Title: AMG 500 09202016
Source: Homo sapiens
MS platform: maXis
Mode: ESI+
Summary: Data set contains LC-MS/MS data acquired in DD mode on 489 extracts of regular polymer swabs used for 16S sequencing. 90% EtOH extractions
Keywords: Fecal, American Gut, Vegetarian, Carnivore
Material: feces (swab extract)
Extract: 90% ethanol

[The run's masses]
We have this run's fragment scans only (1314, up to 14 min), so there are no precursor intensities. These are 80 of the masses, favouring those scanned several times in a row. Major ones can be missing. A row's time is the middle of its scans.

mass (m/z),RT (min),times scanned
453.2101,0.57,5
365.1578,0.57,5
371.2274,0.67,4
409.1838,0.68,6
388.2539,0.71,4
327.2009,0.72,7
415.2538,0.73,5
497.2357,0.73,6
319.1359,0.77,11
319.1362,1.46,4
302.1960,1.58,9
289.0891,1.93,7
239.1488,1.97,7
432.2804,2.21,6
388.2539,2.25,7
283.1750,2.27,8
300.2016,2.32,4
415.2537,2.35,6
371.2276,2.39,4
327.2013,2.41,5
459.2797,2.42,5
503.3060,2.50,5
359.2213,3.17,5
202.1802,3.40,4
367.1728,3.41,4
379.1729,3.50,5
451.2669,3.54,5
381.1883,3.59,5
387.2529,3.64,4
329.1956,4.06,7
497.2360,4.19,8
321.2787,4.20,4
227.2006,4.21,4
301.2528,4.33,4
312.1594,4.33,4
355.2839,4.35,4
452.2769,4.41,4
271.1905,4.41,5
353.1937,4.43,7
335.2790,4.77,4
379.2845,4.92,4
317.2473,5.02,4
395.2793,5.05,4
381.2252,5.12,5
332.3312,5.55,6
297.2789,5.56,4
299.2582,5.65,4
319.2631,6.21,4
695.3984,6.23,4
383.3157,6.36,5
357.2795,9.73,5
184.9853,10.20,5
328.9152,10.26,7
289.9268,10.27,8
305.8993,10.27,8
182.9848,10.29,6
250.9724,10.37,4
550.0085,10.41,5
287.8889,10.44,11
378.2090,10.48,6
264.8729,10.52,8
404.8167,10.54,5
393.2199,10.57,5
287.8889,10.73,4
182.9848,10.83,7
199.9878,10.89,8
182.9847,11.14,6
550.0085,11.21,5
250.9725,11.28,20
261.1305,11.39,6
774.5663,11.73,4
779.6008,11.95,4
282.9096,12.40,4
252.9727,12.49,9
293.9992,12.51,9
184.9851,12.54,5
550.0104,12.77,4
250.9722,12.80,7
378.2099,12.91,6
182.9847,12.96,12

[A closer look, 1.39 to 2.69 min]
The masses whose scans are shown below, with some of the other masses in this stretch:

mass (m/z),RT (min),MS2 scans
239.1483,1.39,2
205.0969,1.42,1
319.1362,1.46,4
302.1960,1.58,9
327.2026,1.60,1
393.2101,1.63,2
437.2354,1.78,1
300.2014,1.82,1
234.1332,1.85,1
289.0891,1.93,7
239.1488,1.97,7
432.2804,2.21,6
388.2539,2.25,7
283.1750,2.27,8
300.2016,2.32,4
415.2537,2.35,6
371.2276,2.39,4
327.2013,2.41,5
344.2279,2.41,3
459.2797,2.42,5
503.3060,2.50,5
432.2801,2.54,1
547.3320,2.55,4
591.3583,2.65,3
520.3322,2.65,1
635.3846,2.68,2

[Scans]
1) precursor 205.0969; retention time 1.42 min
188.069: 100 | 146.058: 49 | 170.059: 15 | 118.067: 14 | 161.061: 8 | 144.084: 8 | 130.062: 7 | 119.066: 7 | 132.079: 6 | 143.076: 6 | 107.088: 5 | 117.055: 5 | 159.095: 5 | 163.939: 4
Putatively Tryptophan (C11H12N2O2, [M+H]+): NC(Cc1c[nH]c2ccccc12)C(=O)O The isomer O=C(O)CNCc1c[nH]c2ccccc12 fits about as well.
Annotated peaks: m/z 132.079 C9H10N+; m/z 170.059 C11H8NO+; m/z 188.069 C11H10NO2+

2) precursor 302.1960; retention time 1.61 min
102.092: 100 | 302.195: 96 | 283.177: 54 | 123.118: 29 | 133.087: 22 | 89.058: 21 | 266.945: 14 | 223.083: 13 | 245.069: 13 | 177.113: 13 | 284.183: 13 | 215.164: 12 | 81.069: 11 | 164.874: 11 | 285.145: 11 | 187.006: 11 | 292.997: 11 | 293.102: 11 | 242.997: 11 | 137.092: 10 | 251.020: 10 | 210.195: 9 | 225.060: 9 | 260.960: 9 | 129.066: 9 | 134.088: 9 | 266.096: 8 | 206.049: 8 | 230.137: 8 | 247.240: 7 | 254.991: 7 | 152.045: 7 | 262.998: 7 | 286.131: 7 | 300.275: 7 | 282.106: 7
The ion is C15H28NO5+. (p = 0.95).
Annotated peaks: m/z 81.069 C6H9+; m/z 102.092 C5H12NO+; m/z 133.087 C9H11N+•; m/z 215.164 C12H23O3+; m/z 230.137 C11H20NO4+; m/z 283.177 C15H25NO4+•; m/z 284.183 C15H26NO4+; m/z 302.195 C15H28NO5+ precursor

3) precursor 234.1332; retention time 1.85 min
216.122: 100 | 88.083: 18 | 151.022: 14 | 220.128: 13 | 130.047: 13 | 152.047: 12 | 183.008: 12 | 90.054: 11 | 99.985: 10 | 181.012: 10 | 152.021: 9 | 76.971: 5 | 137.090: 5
Tentative composition C10H20NO5+. (p = 0.79).
Annotated peaks: m/z 90.054 C3H8NO2+; m/z 152.047 C8H8O3+•; m/z 216.122 C10H18NO4+

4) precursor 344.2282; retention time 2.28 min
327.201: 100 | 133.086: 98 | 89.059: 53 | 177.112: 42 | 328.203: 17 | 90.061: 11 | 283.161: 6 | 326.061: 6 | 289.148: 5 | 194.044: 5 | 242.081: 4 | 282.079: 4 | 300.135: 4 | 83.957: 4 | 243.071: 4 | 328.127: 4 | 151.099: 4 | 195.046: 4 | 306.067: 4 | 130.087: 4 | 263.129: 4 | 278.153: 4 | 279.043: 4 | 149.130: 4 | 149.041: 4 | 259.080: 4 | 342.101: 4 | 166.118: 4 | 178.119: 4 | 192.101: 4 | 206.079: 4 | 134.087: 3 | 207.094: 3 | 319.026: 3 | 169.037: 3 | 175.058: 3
heptaethylene glycol, OCCOCCOCCOCCOCCOCCOCCO or a close isomer (C14H30O8, [M+NH4]+). (p = 0.93). Class: Organooxygen compounds.
Structure candidates for C14H30O8 [M+NH4]+, most likely first: heptaethylene glycol, OCCOCCOCCOCCOCCOCCOCCO: 0.46; other: 0.54
Annotated peaks: m/z 89.059 C4H9O2+; m/z 133.086 C6H13O3+; m/z 177.112 C8H17O4+; m/z 327.201 C14H31O8+

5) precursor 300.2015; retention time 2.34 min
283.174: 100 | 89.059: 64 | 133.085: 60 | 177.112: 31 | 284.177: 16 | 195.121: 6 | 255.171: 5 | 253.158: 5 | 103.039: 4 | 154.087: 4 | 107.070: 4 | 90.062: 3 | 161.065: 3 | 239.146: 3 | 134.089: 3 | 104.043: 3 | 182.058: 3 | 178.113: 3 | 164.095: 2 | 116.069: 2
Hexaethylene glycol, OCCOCCOCCOCCOCCOCCO; C12H26O7, [M+NH4]+. No standard was run. (p = 0.92). Class: Organooxygen compounds.
Structure candidates for C12H26O7 [M+NH4]+, most likely first: Hexaethylene glycol, OCCOCCOCCOCCOCCOCCO: 0.92; other: 0.08
Annotated peaks: m/z 89.059 C4H9O2+ (piece *CCOCCO); m/z 103.039 C4H7O3+; m/z 133.085 C6H13O3+ (piece *CCOCCOCCO); m/z 195.121 C8H19O5+ (piece *OCCOCCOCCOCCO); m/z 283.174 C12H27O7+

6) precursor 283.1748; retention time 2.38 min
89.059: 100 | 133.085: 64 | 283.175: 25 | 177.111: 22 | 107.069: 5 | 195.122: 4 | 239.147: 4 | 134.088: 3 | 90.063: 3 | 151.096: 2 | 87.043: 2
Comes out with scan 5, and the two masses fit one molecule, C12H26O7, as [M+NH4]+ there and [M+H]+ here. Neutral formula C12H26O7 ([M+H]+); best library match Hexaethylene glycol, SMILES C(O)COCCOCCOCCOCCOCCO. (Organic oxygen compounds > Organooxygen compounds).
Annotated peaks: m/z 87.043 C4H7O2+; m/z 89.059 C4H9O2+ (piece *CCOCCO); m/z 133.085 C6H13O3+ (piece *CCOCCOCCO); m/z 151.096 C6H15O4+ (piece *OCCOCCOCCO); m/z 177.111 C8H17O4+ (piece *CCOCCOCCOCCO); m/z 195.122 C8H19O5+ (piece *OCCOCCOCCOCCO); m/z 239.147 C10H23O6+; m/z 283.175 C12H27O7+ precursor

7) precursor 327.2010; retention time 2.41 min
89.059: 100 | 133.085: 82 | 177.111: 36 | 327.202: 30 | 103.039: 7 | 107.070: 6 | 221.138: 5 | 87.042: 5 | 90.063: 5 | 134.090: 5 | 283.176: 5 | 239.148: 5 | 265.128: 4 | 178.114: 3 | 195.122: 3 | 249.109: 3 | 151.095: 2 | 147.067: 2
Elutes with scan 4, and together they fit one molecule, C14H30O8, as [M+NH4]+ there and [M+H]+ here. That would make the ion C14H31O8+.
Annotated peaks: m/z 89.059 C4H9O2+; m/z 103.039 C4H7O3+; m/z 107.070 C4H11O3+; m/z 133.085 C6H13O3+; m/z 177.111 C8H17O4+; m/z 221.138 C10H21O5+; m/z 239.148 C10H23O6+; m/z 327.202 C14H31O8+ precursor

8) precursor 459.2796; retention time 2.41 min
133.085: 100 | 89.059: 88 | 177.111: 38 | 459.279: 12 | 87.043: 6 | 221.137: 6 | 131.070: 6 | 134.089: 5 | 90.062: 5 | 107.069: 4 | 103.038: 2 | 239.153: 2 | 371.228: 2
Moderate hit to decaethylene glycol, OCCOCCOCCOCCOCCOCCOCCOCCOCCOCCO; C20H42O11 as [M+H]+. The formula is firmer than the structure. Class: Organooxygen compounds.
Annotated peaks: m/z 87.043 C4H7O2+; m/z 89.059 C4H9O2+; m/z 107.069 C4H11O3+; m/z 131.070 C6H11O3+; m/z 133.085 C6H13O3+; m/z 177.111 C8H17O4+; m/z 221.137 C10H21O5+; m/z 459.279 C20H43O11+ precursor

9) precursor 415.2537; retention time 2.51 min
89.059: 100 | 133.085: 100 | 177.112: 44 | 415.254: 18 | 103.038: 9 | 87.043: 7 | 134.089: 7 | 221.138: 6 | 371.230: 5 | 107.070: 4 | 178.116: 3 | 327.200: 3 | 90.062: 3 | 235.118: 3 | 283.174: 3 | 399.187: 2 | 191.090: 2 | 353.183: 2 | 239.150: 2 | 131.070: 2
Nonaethylene glycol, C18H38O10, [M+H]+, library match (level 2). SMILES OCCOCCOCCOCCOCCOCCOCCOCCOCCO No standard was run, so an isomer is possible. Class: Organic oxygen compounds / Organooxygen compounds.
Annotated peaks: m/z 87.043 C4H7O2+; m/z 89.059 C4H9O2+ (piece *CCOCCO); m/z 107.070 C4H11O3+ (piece *OCCOCCO); m/z 131.070 C6H11O3+; m/z 133.085 C6H13O3+ (piece *CCOCCOCCO); m/z 177.112 C8H17O4+ (piece *CCOCCOCCOCCO); m/z 221.138 C10H21O5+ (piece *CCOCCOCCOCCOCCO); m/z 283.174 C12H27O7+ (piece *OCCOCCOCCOCCOCCOCCO); m/z 327.200 C14H31O8+ (piece *OCCOCCOCCOCCOCCOCCOCCO); m/z 415.254 C18H39O10+ precursor

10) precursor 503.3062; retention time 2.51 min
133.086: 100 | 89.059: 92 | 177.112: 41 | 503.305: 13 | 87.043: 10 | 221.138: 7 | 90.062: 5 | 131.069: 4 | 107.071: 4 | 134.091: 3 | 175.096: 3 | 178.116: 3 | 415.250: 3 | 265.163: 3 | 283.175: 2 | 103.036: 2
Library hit: undecaethylene glycol; C22H46O12; [M+H]+; OCCOCCOCCOCCOCCOCCOCCOCCOCCOCCOCCO. Compound class: Organic oxygen compounds > Organooxygen compounds.
Annotated peaks: m/z 87.043 C4H7O2+; m/z 89.059 C4H9O2+ (piece *CCOCCO); m/z 131.069 C6H11O3+; m/z 133.086 C6H13O3+ (piece *CCOCCOCCO); m/z 175.096 C8H15O4+; m/z 177.112 C8H17O4+ (piece *CCOCCOCCOCCO); m/z 221.138 C10H21O5+ (piece *CCOCCOCCOCCOCCO); m/z 265.163 C12H25O6+ (piece *CCOCCOCCOCCOCCOCCO); m/z 503.305 C22H47O12+ precursor

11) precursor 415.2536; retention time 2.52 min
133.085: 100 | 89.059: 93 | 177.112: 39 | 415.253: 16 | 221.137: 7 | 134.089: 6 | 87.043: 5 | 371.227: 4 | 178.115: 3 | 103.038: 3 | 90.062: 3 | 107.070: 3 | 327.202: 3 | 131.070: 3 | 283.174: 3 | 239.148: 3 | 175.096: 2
Neutral formula C18H38O10 ([M+H]+); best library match Nonaethylene glycol, SMILES OCCOCCOCCOCCOCCOCCOCCOCCOCCO. Stereochemistry is not determined.
Annotated peaks: m/z 87.043 C4H7O2+; m/z 89.059 C4H9O2+ (piece *CCOCCO); m/z 107.070 C4H11O3+ (piece *OCCOCCO); m/z 131.070 C6H11O3+; m/z 133.085 C6H13O3+ (piece *CCOCCOCCO); m/z 175.096 C8H15O4+; m/z 177.112 C8H17O4+ (piece *CCOCCOCCOCCO); m/z 221.137 C10H21O5+ (piece *CCOCCOCCOCCOCCO); m/z 239.148 C10H23O6+ (piece *OCCOCCOCCOCCOCCO); m/z 283.174 C12H27O7+ (piece *OCCOCCOCCOCCOCCOCCO); m/z 415.253 C18H39O10+ precursor

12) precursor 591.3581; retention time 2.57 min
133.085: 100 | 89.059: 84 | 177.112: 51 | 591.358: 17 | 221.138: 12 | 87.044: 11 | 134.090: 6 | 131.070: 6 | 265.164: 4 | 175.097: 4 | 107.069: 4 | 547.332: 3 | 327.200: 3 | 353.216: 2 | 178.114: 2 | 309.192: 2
[M+H]+, C26H54O14, OCCOCCOCCOCCOCCOCCOCCOCCOCCOCCOCCOCCOCCO, HO-PEG13-OH [level 2].
Annotated peaks: m/z 87.044 C4H7O2+; m/z 89.059 C4H9O2+ (piece *CCOCCO); m/z 131.070 C6H11O3+; m/z 133.085 C6H13O3+ (piece *CCOCCOCCO); m/z 177.112 C8H17O4+ (piece *CCOCCOCCOCCO); m/z 221.138 C10H21O5+ (piece *CCOCCOCCOCCOCCO); m/z 591.358 C26H55O14+ precursor

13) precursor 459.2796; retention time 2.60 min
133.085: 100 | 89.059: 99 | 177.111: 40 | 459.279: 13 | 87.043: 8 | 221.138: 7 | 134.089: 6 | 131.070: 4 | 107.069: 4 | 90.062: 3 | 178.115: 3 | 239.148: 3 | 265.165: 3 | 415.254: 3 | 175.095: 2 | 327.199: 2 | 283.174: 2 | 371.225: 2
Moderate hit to decaethylene glycol, OCCOCCOCCOCCOCCOCCOCCOCCOCCOCCO; C20H42O11 as [M+H]+. The formula is firmer than the structure. Belongs to Organooxygen compounds.
Annotated peaks: m/z 87.043 C4H7O2+; m/z 89.059 C4H9O2+; m/z 107.069 C4H11O3+; m/z 131.070 C6H11O3+; m/z 133.085 C6H13O3+; m/z 175.095 C8H15O4+; m/z 177.111 C8H17O4+; m/z 239.148 C10H23O6+; m/z 283.174 C12H27O7+; m/z 327.199 C14H31O8+; m/z 371.225 C16H35O9+; m/z 459.279 C20H43O11+ precursor

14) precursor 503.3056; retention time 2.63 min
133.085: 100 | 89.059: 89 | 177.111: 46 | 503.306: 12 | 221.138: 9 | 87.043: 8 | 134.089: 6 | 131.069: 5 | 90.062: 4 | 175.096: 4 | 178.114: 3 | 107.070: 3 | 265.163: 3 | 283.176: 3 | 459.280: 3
[M+H]+, C22H46O12, OCCOCCOCCOCCOCCOCCOCCOCCOCCOCCOCCO, undecaethylene glycol [level 2].
Annotated peaks: m/z 87.043 C4H7O2+; m/z 89.059 C4H9O2+ (piece *CCOCCO); m/z 107.070 C4H11O3+ (piece *OCCOCCO); m/z 131.069 C6H11O3+; m/z 133.085 C6H13O3+ (piece *CCOCCOCCO); m/z 175.096 C8H15O4+; m/z 177.111 C8H17O4+ (piece *CCOCCOCCOCCO); m/z 221.138 C10H21O5+ (piece *CCOCCOCCOCCOCCO); m/z 265.163 C12H25O6+ (piece *CCOCCOCCOCCOCCOCCO); m/z 503.306 C22H47O12+ precursor

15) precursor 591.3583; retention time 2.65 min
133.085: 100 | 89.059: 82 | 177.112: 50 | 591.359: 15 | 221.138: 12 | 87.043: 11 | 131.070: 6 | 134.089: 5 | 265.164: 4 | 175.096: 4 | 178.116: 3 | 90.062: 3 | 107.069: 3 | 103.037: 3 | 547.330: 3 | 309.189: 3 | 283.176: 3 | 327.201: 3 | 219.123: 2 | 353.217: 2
[M+H]+, C26H54O14, OCCOCCOCCOCCOCCOCCOCCOCCOCCOCCOCCOCCOCCO, HO-PEG13-OH [level 2].
Annotated peaks: m/z 87.043 C4H7O2+; m/z 89.059 C4H9O2+ (piece *CCOCCO); m/z 131.070 C6H11O3+; m/z 133.085 C6H13O3+ (piece *CCOCCOCCO); m/z 175.096 C8H15O4+; m/z 177.112 C8H17O4+ (piece *CCOCCOCCOCCO); m/z 221.138 C10H21O5+ (piece *CCOCCOCCOCCOCCO); m/z 265.164 C12H25O6+ (piece *CCOCCOCCOCCOCCOCCO); m/z 591.359 C26H55O14+ precursor

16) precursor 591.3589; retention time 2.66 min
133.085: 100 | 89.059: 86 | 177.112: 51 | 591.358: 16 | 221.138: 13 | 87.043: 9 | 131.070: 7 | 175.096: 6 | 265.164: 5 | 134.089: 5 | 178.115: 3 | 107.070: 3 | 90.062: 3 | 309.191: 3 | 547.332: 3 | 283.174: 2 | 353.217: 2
[M+H]+, C26H54O14, OCCOCCOCCOCCOCCOCCOCCOCCOCCOCCOCCOCCOCCO, HO-PEG13-OH [level 2].
Annotated peaks: m/z 87.043 C4H7O2+; m/z 89.059 C4H9O2+ (piece *CCOCCO); m/z 131.070 C6H11O3+; m/z 133.085 C6H13O3+ (piece *CCOCCOCCO); m/z 175.096 C8H15O4+; m/z 177.112 C8H17O4+ (piece *CCOCCOCCOCCO); m/z 591.358 C26H55O14+ precursor

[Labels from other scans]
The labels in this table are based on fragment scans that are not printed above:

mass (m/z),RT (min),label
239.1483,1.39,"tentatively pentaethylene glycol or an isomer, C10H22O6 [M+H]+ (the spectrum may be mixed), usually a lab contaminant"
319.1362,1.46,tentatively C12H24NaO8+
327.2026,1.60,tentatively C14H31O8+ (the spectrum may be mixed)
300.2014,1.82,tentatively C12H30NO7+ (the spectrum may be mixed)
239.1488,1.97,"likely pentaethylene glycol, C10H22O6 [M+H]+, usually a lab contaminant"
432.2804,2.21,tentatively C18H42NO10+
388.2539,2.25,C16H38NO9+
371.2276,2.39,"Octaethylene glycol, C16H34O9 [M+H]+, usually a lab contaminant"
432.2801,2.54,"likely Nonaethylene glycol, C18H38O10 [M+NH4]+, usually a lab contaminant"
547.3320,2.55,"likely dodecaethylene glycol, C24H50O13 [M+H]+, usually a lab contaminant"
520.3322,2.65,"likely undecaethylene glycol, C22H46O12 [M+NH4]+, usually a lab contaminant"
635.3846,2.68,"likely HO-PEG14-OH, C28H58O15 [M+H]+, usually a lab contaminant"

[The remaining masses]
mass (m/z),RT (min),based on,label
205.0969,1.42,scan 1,"putatively Tryptophan or an isomer, C11H12N2O2 [M+H]+"
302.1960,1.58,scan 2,C15H28NO5+
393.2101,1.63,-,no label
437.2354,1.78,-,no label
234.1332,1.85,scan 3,tentatively C10H20NO5+
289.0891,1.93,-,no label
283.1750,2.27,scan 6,"putatively Hexaethylene glycol, C12H26O7 [M+H]+, usually a lab contaminant"
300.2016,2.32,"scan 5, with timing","probably [M+NH4]+ of the molecule that gives 283.1750 (putatively Hexaethylene glycol), usually a lab contaminant"
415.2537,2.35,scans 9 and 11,"putatively Nonaethylene glycol, C18H38O10 [M+H]+, usually a lab contaminant"
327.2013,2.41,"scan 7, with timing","probably [M+H]+ of the molecule that gives 344.2279 (heptaethylene glycol or an isomer), usually a lab contaminant"
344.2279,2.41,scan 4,"heptaethylene glycol or an isomer, C14H30O8 [M+NH4]+, usually a lab contaminant"
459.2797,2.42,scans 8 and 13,"tentatively decaethylene glycol or an isomer, C20H42O11 [M+H]+, usually a lab contaminant"
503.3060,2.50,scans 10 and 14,"putatively undecaethylene glycol, C22H46O12 [M+H]+, usually a lab contaminant"
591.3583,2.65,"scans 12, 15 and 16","putatively HO-PEG13-OH, C26H54O14 [M+H]+, usually a lab contaminant"

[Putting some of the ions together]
- At 2.27 min, 2 masses probably come from one molecule, putatively Hexaethylene glycol (C12H26O7), usually a lab contaminant: 283.1750 [M+H]+ and 300.2016 [M+NH4]+.
- At 2.41 min, 2 masses probably come from one molecule, heptaethylene glycol or an isomer (C14H30O8), usually a lab contaminant: 344.2279 [M+NH4]+ and 327.2013 [M+H]+.